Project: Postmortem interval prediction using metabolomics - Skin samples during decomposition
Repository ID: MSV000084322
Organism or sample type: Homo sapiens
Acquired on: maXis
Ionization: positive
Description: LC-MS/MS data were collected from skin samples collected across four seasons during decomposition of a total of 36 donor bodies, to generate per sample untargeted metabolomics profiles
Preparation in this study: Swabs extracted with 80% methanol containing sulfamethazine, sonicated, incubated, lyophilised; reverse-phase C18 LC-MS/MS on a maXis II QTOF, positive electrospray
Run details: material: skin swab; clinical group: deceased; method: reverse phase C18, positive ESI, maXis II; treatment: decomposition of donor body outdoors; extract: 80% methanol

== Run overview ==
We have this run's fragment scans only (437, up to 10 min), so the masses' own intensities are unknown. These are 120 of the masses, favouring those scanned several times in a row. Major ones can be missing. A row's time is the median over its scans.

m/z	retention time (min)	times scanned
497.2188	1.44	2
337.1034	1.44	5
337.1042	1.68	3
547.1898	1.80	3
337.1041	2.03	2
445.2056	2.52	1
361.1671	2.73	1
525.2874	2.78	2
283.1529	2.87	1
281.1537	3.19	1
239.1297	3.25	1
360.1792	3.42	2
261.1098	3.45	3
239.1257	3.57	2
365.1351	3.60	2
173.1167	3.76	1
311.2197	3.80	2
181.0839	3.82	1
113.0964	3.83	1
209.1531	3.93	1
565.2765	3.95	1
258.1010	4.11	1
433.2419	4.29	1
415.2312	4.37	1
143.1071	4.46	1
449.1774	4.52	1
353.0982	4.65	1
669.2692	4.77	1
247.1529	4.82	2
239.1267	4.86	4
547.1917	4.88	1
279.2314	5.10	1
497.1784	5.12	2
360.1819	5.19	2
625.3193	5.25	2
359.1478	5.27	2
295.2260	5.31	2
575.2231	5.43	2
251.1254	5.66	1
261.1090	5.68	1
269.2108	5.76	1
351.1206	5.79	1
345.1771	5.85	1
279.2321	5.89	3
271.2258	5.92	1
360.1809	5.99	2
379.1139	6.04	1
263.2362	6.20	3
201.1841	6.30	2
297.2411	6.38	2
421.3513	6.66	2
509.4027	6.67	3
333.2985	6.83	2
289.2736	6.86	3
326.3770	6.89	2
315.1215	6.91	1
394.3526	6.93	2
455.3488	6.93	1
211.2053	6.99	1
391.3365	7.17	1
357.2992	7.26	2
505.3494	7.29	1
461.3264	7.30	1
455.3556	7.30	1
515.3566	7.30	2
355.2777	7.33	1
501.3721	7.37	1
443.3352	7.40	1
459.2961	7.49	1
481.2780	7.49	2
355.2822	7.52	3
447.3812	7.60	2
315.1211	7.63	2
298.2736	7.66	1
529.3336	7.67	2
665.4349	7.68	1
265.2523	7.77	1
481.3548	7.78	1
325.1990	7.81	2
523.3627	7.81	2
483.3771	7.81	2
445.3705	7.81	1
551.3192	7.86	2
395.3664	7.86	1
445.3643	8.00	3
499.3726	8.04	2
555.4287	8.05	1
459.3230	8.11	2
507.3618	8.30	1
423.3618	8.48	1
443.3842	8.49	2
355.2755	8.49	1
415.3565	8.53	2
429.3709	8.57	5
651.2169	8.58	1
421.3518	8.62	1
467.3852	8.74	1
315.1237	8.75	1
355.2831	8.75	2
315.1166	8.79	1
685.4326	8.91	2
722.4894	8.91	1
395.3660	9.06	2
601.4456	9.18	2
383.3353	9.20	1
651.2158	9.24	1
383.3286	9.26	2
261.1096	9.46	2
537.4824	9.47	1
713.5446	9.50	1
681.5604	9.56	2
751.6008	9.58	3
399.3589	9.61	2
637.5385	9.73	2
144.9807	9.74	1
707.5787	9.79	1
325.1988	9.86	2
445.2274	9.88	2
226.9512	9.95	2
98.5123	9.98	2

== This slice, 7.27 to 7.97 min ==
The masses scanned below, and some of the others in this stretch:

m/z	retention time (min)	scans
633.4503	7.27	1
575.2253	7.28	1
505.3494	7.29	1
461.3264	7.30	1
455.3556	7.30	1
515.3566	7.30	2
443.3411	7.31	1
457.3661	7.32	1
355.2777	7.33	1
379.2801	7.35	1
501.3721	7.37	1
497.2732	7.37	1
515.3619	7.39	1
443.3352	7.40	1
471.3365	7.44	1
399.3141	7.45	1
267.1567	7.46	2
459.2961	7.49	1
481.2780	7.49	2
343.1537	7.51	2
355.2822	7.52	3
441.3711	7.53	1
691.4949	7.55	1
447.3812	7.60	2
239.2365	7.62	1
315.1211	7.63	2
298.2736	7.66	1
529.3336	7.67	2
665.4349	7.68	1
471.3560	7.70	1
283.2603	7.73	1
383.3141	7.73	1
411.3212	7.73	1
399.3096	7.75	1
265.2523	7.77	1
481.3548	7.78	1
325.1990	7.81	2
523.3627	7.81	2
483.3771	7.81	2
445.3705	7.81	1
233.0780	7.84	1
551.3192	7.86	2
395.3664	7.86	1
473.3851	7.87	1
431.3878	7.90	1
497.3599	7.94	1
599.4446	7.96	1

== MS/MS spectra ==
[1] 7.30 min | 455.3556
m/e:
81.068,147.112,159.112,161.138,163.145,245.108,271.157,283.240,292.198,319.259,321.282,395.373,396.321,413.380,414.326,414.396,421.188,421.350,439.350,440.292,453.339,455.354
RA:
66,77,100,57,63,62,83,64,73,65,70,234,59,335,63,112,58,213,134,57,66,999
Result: Ion formula probably C30H47O3+. This scan alone may not settle the call.

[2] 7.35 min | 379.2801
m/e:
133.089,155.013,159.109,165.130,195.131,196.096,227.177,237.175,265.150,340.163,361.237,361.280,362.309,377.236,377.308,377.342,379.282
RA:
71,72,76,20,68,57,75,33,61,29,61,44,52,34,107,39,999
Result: Ion formula C21H40NaO4+; adduct and structure open. This ion alone may not settle the call.

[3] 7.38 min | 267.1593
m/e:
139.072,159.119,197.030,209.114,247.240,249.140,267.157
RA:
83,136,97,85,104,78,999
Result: Ion formula C15H23O4+; adduct and structure open. This scan alone may not settle the call.

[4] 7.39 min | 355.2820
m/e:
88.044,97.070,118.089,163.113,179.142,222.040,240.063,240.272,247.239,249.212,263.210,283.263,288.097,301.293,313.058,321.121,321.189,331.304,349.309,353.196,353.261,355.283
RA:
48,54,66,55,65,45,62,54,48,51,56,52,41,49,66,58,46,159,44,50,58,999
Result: Ion formula probably C21H39O4+. This scan alone may not settle the call.

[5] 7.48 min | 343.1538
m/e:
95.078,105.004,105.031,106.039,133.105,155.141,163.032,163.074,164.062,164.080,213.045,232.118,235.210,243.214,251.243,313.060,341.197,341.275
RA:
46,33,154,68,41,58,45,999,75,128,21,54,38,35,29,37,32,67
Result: Likely Di(propylene glycol) dibenzoate, CC(COCC(C)OC(=O)c1ccccc1)OC(=O)c1ccccc1 (C20H22O5, [M+H]+). This scan alone may not settle the call.
Ranked candidates for C20H22O5 [M+H]+: Di(propylene glycol) dibenzoate, CC(COCC(C)OC(=O)c1ccccc1)OC(=O)c1ccccc1 74%; 2-(2-benzoyloxypropoxy)propyl benzoate, CC(COC(=O)c1ccccc1)OCC(C)OC(=O)c1ccccc1 6%; something else 20%

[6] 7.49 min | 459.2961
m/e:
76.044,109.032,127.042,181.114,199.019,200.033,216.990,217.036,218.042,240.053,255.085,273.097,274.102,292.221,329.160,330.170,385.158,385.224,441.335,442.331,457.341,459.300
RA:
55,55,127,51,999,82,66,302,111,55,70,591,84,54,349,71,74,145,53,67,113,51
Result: C24H43O8+; most likely C24H42O8 as [M+H]+. No structure assigned. Class: Carboxylic acids and derivatives.
Ranked candidates for C24H42O8 [M+H]+: tetrabutyl butane-1,2,3,4-tetracarboxylate, CCCCOC(=O)CC(C(=O)OCCCC)C(CC(=O)OCCCC)C(=O)OCCCC 40%; tetrakis(2-methylpropyl) butane-1,2,3,4-tetracarboxylate, CC(C)COC(=O)CC(C(=O)OCC(C)C)C(CC(=O)OCC(C)C)C(=O)OCC(C)C 10%; tetrabutan-2-yl butane-1,2,3,4-tetracarboxylate, CCC(C)OC(=O)CC(C(=O)OC(C)CC)C(CC(=O)OC(C)CC)C(=O)OC(C)CC 4%; tetrabutyl butane-1,2,2,4-tetracarboxylate, CCCCOC(=O)CCC(CC(=O)OCCCC)(C(=O)OCCCC)C(=O)OCCCC 4%; something else 42%

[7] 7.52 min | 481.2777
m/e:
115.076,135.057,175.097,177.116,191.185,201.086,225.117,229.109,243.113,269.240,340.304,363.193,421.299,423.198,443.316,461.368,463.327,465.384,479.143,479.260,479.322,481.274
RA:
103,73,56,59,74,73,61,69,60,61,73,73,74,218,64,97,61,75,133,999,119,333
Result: Elutes with scan 6, and together they fit one molecule, C24H42O8, as [M+H]+ there and [M+Na]+ here. So this ion is probably C24H42NaO8+.

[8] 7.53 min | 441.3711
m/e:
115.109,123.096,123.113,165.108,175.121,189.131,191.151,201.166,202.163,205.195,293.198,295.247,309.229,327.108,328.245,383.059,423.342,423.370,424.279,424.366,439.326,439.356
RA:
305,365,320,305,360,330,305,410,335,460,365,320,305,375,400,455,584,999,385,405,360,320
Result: Ion formula probably C30H49O2+. Much of the strong signal is not assigned to this ion.

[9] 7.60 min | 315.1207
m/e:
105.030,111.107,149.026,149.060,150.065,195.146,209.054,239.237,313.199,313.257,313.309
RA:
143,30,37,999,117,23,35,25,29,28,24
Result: Likely Diethylene glycol dibenzoate, O=C(OCCOCCOC(=O)c1ccccc1)c1ccccc1 (C18H18O5, [M+H]+). This scan alone may not settle the call.
Ranked candidates for C18H18O5 [M+H]+: Diethylene glycol dibenzoate, O=C(OCCOCCOC(=O)c1ccccc1)c1ccccc1 86%; something else 14%

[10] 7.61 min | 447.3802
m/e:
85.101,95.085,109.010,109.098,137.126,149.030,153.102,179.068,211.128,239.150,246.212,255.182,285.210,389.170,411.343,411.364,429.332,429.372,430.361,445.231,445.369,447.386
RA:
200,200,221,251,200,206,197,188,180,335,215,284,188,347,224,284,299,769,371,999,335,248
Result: Ion formula probably C29H51O3+. This scan alone may not settle the call. Much of the strong signal is not assigned to this ion.

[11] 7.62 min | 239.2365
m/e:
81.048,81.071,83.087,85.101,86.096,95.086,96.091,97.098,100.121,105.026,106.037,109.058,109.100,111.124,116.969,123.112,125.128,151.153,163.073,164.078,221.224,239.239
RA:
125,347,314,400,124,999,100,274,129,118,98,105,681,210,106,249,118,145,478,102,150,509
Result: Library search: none. Formula: undetermined. By mass alone: 85.101 C6H13+, 83.087 C6H11+, 81.071 C6H9+.

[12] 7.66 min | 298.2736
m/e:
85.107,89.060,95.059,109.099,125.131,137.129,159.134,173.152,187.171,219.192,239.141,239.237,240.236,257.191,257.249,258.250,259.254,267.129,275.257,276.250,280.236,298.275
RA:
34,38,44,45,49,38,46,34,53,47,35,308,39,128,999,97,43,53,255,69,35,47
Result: Ion formula C18H36NO2+; adduct and structure open. This scan alone may not settle the call.

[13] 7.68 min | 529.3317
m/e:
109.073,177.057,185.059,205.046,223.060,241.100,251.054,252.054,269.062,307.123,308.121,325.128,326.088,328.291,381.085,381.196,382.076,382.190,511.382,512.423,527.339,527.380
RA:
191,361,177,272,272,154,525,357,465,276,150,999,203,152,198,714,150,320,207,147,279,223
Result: Ion formula probably C28H49O9+. This scan alone may not settle the call. Much of the strong signal is not assigned to this ion.

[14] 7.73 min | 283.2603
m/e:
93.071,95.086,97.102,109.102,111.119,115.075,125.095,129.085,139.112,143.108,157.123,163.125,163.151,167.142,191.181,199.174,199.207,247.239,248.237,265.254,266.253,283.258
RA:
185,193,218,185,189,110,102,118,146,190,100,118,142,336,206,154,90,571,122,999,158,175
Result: Fragment formulas: 265.254 C18H33O+, 167.142 C11H19O+, 97.102 C7H13+, 95.086 C7H11+. Ion formula probably C18H35O2+.

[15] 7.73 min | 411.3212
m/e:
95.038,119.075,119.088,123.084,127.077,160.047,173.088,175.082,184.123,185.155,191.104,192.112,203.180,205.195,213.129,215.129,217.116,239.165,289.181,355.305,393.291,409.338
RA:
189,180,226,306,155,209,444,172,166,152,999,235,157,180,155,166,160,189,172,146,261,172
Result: Ion formula probably C28H43O2+. This scan alone may not settle the call. Much of the strong signal is not assigned to this ion.

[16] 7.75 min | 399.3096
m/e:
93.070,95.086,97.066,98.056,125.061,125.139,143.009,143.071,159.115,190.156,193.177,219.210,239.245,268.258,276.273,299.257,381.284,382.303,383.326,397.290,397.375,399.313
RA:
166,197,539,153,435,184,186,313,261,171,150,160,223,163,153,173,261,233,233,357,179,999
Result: Ion formula probably C23H43O5+. This scan alone may not settle the call.

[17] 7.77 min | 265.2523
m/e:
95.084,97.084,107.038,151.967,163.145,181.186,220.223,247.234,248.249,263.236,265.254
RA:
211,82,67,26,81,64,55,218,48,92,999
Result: Ion formula C18H33O+; adduct and structure open. This scan alone may not settle the call.

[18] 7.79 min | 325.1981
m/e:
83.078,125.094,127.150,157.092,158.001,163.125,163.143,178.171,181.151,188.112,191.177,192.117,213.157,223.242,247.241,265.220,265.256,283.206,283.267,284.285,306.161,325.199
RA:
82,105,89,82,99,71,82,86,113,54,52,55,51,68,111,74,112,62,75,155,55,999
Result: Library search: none. Formula: undetermined. By mass alone: 163.143 C7H19N2O2+, 127.150 C9H19+.

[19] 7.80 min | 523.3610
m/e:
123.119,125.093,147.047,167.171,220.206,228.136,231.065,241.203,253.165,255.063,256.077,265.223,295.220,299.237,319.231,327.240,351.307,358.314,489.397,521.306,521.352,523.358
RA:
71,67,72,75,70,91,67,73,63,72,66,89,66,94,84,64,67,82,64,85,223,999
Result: Ion formula C28H52NaO7+; adduct and structure open. This ion alone may not settle the call.

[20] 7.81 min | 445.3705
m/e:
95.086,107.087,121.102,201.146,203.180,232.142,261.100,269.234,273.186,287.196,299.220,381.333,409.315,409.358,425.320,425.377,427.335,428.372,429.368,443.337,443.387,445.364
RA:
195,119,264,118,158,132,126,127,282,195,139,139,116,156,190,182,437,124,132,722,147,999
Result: Ion formula probably C29H49O3+. This scan alone may not settle the call. Much of the strong signal is not assigned to this ion.

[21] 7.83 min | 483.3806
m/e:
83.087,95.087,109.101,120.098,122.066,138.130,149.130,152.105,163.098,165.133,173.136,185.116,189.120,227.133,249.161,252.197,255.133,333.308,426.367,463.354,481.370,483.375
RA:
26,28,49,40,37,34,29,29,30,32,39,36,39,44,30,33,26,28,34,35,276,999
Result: Ion formula probably C30H52NaO3+. This ion alone may not settle the call.

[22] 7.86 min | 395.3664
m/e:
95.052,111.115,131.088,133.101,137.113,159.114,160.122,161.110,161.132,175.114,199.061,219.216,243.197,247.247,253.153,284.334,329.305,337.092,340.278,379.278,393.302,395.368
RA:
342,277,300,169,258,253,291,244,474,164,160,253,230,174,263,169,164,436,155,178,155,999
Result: Ion formula probably C29H47+. This scan alone may not settle the call. Much of the strong signal is not assigned to this ion.

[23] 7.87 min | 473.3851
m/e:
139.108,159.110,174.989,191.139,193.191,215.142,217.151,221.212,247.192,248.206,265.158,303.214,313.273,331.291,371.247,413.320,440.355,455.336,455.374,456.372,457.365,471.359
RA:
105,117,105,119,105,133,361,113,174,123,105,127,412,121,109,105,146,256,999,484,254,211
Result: Ion formula C27H53O6+; adduct and structure open. This scan alone may not settle the call. Much of the strong signal is not assigned to this ion.

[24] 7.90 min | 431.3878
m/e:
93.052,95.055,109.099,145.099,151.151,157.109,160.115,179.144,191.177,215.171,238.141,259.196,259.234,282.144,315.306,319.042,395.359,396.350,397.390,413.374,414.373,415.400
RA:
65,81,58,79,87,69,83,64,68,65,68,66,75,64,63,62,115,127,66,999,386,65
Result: Fragments: 413.374 C29H49O+, 315.306 C23H39+, 179.144 C12H19O+, 145.099 C11H13+. Ion formula probably C29H51O2+.

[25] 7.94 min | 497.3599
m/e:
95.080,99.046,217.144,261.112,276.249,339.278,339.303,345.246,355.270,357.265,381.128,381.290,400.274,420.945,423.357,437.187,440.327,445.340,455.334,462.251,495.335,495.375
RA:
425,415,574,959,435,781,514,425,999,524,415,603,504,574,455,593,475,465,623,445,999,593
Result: Ion formula probably C32H49O4+. This ion alone may not settle the call. Much of the strong signal is not assigned to this ion.

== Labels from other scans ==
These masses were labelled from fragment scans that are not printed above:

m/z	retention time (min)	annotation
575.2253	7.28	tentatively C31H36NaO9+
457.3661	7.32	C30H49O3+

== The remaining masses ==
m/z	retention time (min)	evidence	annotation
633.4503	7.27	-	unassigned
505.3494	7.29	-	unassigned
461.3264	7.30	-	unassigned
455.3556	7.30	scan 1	tentatively C30H47O3+
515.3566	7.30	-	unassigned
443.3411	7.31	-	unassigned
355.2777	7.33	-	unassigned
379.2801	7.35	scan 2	probably C21H40NaO4+
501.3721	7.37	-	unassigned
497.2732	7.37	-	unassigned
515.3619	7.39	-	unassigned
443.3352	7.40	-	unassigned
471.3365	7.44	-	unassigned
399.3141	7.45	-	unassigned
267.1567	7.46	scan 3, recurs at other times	probably C15H23O4+ (perhaps background, or a peak's tail)
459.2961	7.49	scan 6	probably C24H42O8 [M+H]+
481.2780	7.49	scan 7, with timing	probably [M+Na]+ of the molecule that gives 459.2961 (C24H42O8)
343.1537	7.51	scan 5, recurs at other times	likely Di(propylene glycol) dibenzoate, C20H22O5 [M+H]+, usually a lab contaminant (perhaps background, or a peak's tail)
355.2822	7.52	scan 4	tentatively C21H39O4+
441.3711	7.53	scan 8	tentatively C30H49O2+ (the spectrum may be mixed)
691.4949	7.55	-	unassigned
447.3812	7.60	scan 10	tentatively C29H51O3+ (the spectrum may be mixed)
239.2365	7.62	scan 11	unassigned
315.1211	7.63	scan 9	likely Diethylene glycol dibenzoate, C18H18O5 [M+H]+, usually a lab contaminant
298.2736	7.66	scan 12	probably C18H36NO2+
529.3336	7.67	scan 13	tentatively C28H49O9+ (the spectrum may be mixed)
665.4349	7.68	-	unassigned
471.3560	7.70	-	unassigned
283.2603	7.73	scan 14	tentatively C18H35O2+
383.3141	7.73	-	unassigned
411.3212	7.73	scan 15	tentatively C28H43O2+ (the spectrum may be mixed)
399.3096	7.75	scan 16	tentatively C23H43O5+
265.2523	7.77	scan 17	probably C18H33O+
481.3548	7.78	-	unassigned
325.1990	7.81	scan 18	unassigned
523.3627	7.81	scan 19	probably C28H52NaO7+
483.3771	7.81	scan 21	tentatively C30H52NaO3+
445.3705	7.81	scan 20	tentatively C29H49O3+ (the spectrum may be mixed)
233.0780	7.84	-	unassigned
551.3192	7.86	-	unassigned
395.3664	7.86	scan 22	tentatively C29H47+ (the spectrum may be mixed)
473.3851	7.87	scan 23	probably C27H53O6+ (the spectrum may be mixed)
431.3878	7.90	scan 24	tentatively C29H51O2+
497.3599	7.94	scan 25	tentatively C32H49O4+ (the spectrum may be mixed)
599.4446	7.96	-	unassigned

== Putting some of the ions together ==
- At 7.49 min, 2 masses probably come from one molecule, C24H42O8: 459.2961 [M+H]+ and 481.2780 [M+Na]+.